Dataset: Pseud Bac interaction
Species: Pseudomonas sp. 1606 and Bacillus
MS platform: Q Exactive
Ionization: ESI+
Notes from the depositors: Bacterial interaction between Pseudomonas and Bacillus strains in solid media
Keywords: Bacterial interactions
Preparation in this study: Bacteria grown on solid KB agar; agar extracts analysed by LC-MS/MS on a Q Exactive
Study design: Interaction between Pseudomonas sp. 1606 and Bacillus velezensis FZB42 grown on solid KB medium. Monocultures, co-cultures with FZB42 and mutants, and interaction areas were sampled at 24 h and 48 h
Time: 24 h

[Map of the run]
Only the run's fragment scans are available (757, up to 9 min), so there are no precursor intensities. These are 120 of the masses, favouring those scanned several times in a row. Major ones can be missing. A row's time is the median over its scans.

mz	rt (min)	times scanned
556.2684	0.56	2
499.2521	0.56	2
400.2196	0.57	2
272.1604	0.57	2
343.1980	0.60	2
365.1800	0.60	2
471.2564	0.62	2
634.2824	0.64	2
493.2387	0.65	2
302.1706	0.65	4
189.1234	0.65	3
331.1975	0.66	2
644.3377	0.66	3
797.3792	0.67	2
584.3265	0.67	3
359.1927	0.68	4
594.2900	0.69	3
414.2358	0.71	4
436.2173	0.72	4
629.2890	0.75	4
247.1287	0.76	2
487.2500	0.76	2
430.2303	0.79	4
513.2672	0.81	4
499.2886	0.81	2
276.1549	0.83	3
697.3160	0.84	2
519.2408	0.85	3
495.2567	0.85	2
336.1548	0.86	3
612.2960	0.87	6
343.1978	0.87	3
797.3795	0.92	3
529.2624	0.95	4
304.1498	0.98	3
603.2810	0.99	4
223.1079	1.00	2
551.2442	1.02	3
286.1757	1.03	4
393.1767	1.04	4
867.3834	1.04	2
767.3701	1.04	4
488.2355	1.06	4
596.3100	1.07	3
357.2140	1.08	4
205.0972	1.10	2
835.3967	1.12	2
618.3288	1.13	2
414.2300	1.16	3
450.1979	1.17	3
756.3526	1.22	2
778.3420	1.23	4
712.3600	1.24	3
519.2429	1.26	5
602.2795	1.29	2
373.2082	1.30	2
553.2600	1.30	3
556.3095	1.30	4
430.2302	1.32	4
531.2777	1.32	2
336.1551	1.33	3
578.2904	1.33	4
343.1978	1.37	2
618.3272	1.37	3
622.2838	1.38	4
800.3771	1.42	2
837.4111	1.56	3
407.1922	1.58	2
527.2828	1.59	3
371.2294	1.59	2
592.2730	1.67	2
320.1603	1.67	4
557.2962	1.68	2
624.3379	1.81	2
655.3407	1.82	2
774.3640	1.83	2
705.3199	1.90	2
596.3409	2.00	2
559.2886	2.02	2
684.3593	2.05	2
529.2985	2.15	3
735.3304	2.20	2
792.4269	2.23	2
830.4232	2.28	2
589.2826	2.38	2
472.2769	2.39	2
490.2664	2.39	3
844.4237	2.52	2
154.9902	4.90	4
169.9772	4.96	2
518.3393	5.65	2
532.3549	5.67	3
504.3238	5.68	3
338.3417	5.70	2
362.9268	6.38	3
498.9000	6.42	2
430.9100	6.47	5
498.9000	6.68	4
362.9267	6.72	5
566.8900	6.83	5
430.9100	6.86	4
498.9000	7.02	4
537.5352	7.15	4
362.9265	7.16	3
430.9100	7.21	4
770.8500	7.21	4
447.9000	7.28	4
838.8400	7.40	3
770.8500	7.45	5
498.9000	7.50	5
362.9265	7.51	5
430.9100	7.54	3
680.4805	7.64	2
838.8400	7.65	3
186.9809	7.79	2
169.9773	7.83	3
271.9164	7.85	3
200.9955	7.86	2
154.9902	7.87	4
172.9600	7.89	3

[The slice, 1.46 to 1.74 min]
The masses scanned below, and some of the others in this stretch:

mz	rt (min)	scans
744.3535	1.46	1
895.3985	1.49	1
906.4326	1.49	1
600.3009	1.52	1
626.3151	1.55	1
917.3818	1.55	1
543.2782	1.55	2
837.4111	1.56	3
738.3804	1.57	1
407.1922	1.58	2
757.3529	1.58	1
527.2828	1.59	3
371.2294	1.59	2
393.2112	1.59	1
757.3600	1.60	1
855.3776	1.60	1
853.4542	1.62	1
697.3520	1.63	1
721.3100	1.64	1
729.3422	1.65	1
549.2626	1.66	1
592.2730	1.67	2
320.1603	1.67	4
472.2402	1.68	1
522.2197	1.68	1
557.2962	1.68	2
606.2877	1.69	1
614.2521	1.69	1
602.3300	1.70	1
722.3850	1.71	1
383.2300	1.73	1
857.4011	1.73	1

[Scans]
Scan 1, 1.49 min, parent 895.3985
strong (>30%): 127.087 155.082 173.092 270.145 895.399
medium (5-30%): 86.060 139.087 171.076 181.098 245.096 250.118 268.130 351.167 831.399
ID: [M+H]+ of C38H58N10O13S; a weak lead is CSCCC(NC(=O)C1CCCN1C(=O)CNC(=O)C1CC(O)CN1C(=O)C1CCCN1C(=O)CNC(=O)C1CC(O)CN1C(=O)C1CCCN1C(=O)CN)C(=O)NCC(=O)O or something close to it. (p = 0.52).
Annotated peaks:
- m/z 86.060 C4H8NO+
- m/z 127.087 C6H11N2O+
- m/z 139.087 C7H11N2O+
- m/z 155.082 C7H11N2O2+
- m/z 171.076 C7H11N2O3+
- m/z 173.092 C7H13N2O3+
- m/z 250.118 C12H16N3O3+
- m/z 831.399 C37H55N10O12+
- m/z 895.399 C38H59N10O13S+ (precursor)

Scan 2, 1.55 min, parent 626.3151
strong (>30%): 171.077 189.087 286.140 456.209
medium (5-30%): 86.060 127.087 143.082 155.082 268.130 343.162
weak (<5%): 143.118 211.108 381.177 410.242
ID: Ion formula probably C27H44N7O10+. (p = 0.66).
Annotated peaks:
- m/z 86.060 C4H8NO+
- m/z 127.087 C6H11N2O+
- m/z 143.082 C6H11N2O2+
- m/z 143.118 C7H15N2O+
- m/z 155.082 C7H11N2O2+
- m/z 171.077 C7H11N2O3+
- m/z 189.087 C7H13N2O4+
- m/z 268.130 C12H18N3O4+
- m/z 286.140 C12H20N3O5+
- m/z 343.162 C14H23N4O6+
- m/z 456.209 C19H30N5O8+

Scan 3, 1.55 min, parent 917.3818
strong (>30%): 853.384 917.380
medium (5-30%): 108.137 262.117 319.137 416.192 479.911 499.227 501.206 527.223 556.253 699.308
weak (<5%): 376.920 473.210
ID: Comes out with scan 1, and the two masses fit one molecule, C38H58N10O13S, as [M+H]+ there and [M+Na]+ here. The ion is then C38H58N10NaO13S+.

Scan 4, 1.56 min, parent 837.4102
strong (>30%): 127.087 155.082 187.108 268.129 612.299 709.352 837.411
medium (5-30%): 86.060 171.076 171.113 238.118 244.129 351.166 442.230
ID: C36H57N10O13+; most likely C36H56N10O13 as [M+H]+. No structure assigned. (p = 0.81).
Annotated peaks:
- m/z 86.060 C4H8NO+
- m/z 127.087 C6H11N2O+
- m/z 155.082 C7H11N2O2+
- m/z 171.076 C7H11N2O3+
- m/z 171.113 C8H15N2O2+
- m/z 187.108 C8H15N2O3+
- m/z 238.118 C11H16N3O3+
- m/z 244.129 C10H18N3O4+
- m/z 268.129 C12H18N3O4+
- m/z 351.166 C16H23N4O5+
- m/z 612.299 C26H42N7O10+
- m/z 837.411 C36H57N10O13+ (precursor)

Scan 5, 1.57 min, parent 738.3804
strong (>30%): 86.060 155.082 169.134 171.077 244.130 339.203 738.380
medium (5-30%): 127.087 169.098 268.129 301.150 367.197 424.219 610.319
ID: Ion formula probably C32H52N9O11+. (p = 0.74).
Annotated peaks:
- m/z 86.060 C4H8NO+
- m/z 127.087 C6H11N2O+
- m/z 155.082 C7H11N2O2+
- m/z 169.098 C8H13N2O2+
- m/z 169.134 C9H17N2O+
- m/z 171.077 C7H11N2O3+
- m/z 268.129 C12H18N3O4+
- m/z 339.203 C16H27N4O4+
- m/z 610.319 C27H44N7O9+
- m/z 738.380 C32H52N9O11+ (precursor)

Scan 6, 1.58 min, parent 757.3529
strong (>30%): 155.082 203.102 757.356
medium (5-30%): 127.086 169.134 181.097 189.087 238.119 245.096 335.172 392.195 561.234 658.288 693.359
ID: Fragments with one fitting formula: 169.134 C9H17N2O+, 155.082 C7H11N2O2+, 127.086 C6H11N2O+. Formula: undetermined. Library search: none.

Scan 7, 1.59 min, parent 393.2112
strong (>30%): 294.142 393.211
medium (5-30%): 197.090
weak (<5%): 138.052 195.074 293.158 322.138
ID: C17H30N4NaO5+; most likely C17H30N4O5 as [M+Na]+. No structure assigned. (p = 0.84).
Possible structures for C17H30N4O5 [M+Na]+ (probability):
- CC(C)C(N)C(=O)NCC(=O)N1CCCC1C(=O)NC(C(=O)O)C(C)C (in silico) (17%)
- none of these (83%)
Annotated peaks:
- m/z 197.090 C7H14N2NaO3+
- m/z 294.142 C12H21N3NaO4+
- m/z 393.211 C17H30N4NaO5+ (precursor)

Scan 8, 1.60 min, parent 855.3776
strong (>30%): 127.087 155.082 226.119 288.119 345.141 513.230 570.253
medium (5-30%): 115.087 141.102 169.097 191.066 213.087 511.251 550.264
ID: Fragments with one fitting formula: 169.097 C8H13N2O2+, 155.082 C7H11N2O2+, 141.102 C7H13N2O+, 127.087 C6H11N2O+, 115.087 C5H11N2O+. Formula: undetermined. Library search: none.

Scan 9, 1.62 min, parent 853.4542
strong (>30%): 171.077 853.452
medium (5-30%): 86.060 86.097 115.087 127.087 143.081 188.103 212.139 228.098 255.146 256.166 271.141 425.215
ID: Ion formula probably C36H61N12O12+. (p = 0.63).
Annotated peaks:
- m/z 86.060 C4H8NO+
- m/z 86.097 C5H12N+
- m/z 115.087 C5H11N2O+
- m/z 127.087 C6H11N2O+
- m/z 143.081 C6H11N2O2+
- m/z 171.077 C7H11N2O3+
- m/z 188.103 C7H14N3O3+
- m/z 212.139 C10H18N3O2+
- m/z 255.146 C11H19N4O3+
- m/z 256.166 C12H22N3O3+
- m/z 271.141 C11H19N4O4+
- m/z 853.452 C36H61N12O12+ (precursor)

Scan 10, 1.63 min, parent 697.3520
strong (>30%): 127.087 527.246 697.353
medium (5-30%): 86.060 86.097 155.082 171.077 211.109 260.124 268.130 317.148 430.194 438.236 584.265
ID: C30H49N8O11+; most likely C30H48N8O11 as [M+H]+. No structure assigned. (p = 0.81). Class: Polypeptides.
Annotated peaks:
- m/z 86.060 C4H8NO+
- m/z 86.097 C5H12N+
- m/z 127.087 C6H11N2O+
- m/z 155.082 C7H11N2O2+
- m/z 171.077 C7H11N2O3+
- m/z 211.109 C10H15N2O3+
- m/z 260.124 C10H18N3O5+
- m/z 268.130 C13H14N7+
- m/z 317.148 C13H17N8O2+
- m/z 430.194 C17H28N5O8+
- m/z 438.236 C20H32N5O6+
- m/z 527.246 C22H35N6O9+
- m/z 697.353 C30H49N8O11+ (precursor)

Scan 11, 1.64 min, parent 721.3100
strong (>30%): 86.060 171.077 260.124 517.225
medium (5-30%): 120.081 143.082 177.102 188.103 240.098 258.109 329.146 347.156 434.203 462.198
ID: Fragments with one fitting formula: 171.077 C7H11N2O3+, 143.082 C6H11N2O2+, 120.081 C8H10N+, 86.060 C4H8NO+. Tentative formulas, best first: C38H49N4O6S2+ 0.23; C25H49N6O18+ 0.08. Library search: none.

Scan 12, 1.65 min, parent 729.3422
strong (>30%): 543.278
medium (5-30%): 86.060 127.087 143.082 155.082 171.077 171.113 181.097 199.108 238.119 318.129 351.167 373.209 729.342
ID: Ion formula probably C30H49N8O13+. (p = 0.59).
Annotated peaks:
- m/z 86.060 C4H8NO+
- m/z 127.087 C6H11N2O+
- m/z 143.082 C6H11N2O2+
- m/z 155.082 C7H11N2O2+
- m/z 171.077 C7H11N2O3+
- m/z 171.113 C8H15N2O2+
- m/z 181.097 C9H13N2O2+
- m/z 199.108 C9H15N2O3+
- m/z 238.119 C11H16N3O3+
- m/z 318.129 C12H20N3O7+
- m/z 729.342 C30H49N8O13+ (precursor)

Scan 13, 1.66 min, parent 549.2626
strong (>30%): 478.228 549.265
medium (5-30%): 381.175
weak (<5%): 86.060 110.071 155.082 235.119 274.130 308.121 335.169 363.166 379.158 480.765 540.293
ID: C23H38N6NaO8+; most likely C23H38N6O8 as [M+Na]+. No structure assigned. This ion alone may not settle the call. (p = 0.77).
Annotated peaks:
- m/z 110.071 C5H8N3+
- m/z 235.119 C11H15N4O2+
- m/z 381.175 C15H26N4NaO6+
- m/z 478.228 C20H33N5NaO7+
- m/z 549.265 C23H38N6NaO8+ (precursor)

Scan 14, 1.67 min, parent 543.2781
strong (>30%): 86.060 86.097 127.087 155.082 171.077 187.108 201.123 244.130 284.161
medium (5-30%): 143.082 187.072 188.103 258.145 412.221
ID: C23H39N6O9+; most likely C23H38N6O9 as [M+H]+. No structure assigned. This scan alone may not settle the call. (p = 0.86).
Annotated peaks:
- m/z 86.060 C4H8NO+
- m/z 86.097 C5H12N+
- m/z 127.087 C6H11N2O+
- m/z 143.082 C6H11N2O2+
- m/z 155.082 C7H11N2O2+
- m/z 171.077 C7H11N2O3+
- m/z 187.108 C8H15N2O3+
- m/z 188.103 C7H14N3O3+
- m/z 201.123 C9H17N2O3+
- m/z 244.130 C10H18N3O4+
- m/z 258.145 C11H20N3O4+
- m/z 284.161 C13H22N3O4+

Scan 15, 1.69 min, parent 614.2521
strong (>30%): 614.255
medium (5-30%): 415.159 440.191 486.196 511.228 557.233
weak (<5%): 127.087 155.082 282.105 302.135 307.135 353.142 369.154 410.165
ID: C26H37N7NaO9+; most likely C26H37N7O9 as [M+Na]+. No structure assigned. (p = 0.80).
Possible structures for C26H37N7O9 [M+Na]+ (probability):
- CC(NC(=O)CNC(=O)C1CC(O)CN1C(=O)C(Cc1ccccc1)NC(=O)CN)C(=O)NC(C)C(=O)NCC(=O)O (in silico) (13%)
- none of these (87%)
Annotated peaks:
- m/z 127.087 C6H11N2O+
- m/z 155.082 C7H11N2O2+
- m/z 282.105 C7H16N5O7+
- m/z 302.135 C12H20N3O6+
- m/z 511.228 C23H32N6NaO6+
- m/z 557.233 C24H34N6NaO8+
- m/z 614.255 C26H37N7NaO9+ (precursor)

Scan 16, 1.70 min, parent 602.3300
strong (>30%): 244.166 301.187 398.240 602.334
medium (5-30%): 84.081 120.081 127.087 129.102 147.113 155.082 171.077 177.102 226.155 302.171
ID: Fragments with one fitting formula: 171.077 C7H11N2O3+, 155.082 C7H11N2O2+, 147.113 C6H15N2O2+, 129.102 C6H13N2O+, 127.087 C6H11N2O+, 120.081 C8H10N+, 84.081 C5H10N+. Tentative formulas, best first: C29H44N7O7+ 0.21. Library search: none.

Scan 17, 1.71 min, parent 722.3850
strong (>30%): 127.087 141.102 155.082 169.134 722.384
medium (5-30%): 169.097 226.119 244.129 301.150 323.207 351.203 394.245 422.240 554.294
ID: C32H52N9O10+; most likely C32H51N9O10 as [M+H]+. No structure assigned. (p = 0.78).
Annotated peaks:
- m/z 127.087 C6H11N2O+
- m/z 141.102 C7H13N2O+
- m/z 155.082 C7H11N2O2+
- m/z 169.097 C8H13N2O2+
- m/z 169.134 C9H17N2O+
- m/z 226.119 C10H16N3O3+
- m/z 244.129 C10H18N3O4+
- m/z 722.384 C32H52N9O10+ (precursor)

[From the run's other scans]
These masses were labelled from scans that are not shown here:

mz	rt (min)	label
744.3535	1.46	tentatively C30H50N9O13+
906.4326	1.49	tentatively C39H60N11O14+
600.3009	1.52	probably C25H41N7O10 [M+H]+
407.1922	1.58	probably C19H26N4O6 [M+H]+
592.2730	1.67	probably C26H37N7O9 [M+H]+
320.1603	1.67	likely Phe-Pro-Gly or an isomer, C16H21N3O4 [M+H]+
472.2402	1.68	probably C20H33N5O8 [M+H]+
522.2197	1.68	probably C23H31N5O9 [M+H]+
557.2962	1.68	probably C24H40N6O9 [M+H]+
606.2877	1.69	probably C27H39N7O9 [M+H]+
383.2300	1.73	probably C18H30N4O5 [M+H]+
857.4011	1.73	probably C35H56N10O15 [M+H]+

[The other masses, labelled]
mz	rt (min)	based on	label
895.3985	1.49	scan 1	tentatively CSCCC(NC(=O)C1CCCN1C(=O)CNC(=O)C1CC(O)CN1C(=O)C1CCCN1C(=O)CNC(=O)C1CC(O)CN1C(=O)C1CCCN1C(=O)CN)C(=O)NCC(=O)O or an isomer, C38H58N10O13S [M+H]+
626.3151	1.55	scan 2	tentatively C27H44N7O10+
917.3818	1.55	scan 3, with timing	probably [M+Na]+ of the molecule that gives 895.3985 (C38H58N10O13S)
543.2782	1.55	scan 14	probably C23H38N6O9 [M+H]+
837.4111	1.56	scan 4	probably C36H56N10O13 [M+H]+
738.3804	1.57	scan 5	tentatively C32H52N9O11+
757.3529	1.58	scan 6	unassigned
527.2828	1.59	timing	probably [M+H]+ of the molecule that gives 549.2626 (C23H38N6O8)
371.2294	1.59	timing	probably [M+H]+ of the molecule that gives 393.2112 (C17H30N4O5)
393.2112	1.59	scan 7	probably C17H30N4O5 [M+Na]+
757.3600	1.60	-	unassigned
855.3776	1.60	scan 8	unassigned
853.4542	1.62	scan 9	tentatively C36H61N12O12+
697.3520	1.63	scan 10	probably C30H48N8O11 [M+H]+
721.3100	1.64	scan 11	unassigned
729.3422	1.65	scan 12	tentatively C30H49N8O13+
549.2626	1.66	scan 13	probably C23H38N6O8 [M+Na]+
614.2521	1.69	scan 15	probably C26H37N7O9 [M+Na]+
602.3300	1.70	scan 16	unassigned
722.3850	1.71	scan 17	probably C32H51N9O10 [M+H]+

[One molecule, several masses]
- At 1.49 min, 2 masses probably come from one molecule, tentatively CSCCC(NC(=O)C1CCCN1C(=O)CNC(=O)C1CC(O)CN1C(=O)C1CCCN1C(=O)CNC(=O)C1CC(O)CN1C(=O)C1CCCN1C(=O)CN)C(=O)NCC(=O)O or an isomer (C38H58N10O13S): 895.3985 [M+H]+ and 917.3818 [M+Na]+.
- At 1.59 min, 2 masses probably come from one molecule, C17H30N4O5: 393.2112 [M+Na]+ and 371.2294 [M+H]+.
- At 1.66 min, 2 masses probably come from one molecule, C23H38N6O8: 549.2626 [M+Na]+ and 527.2828 [M+H]+.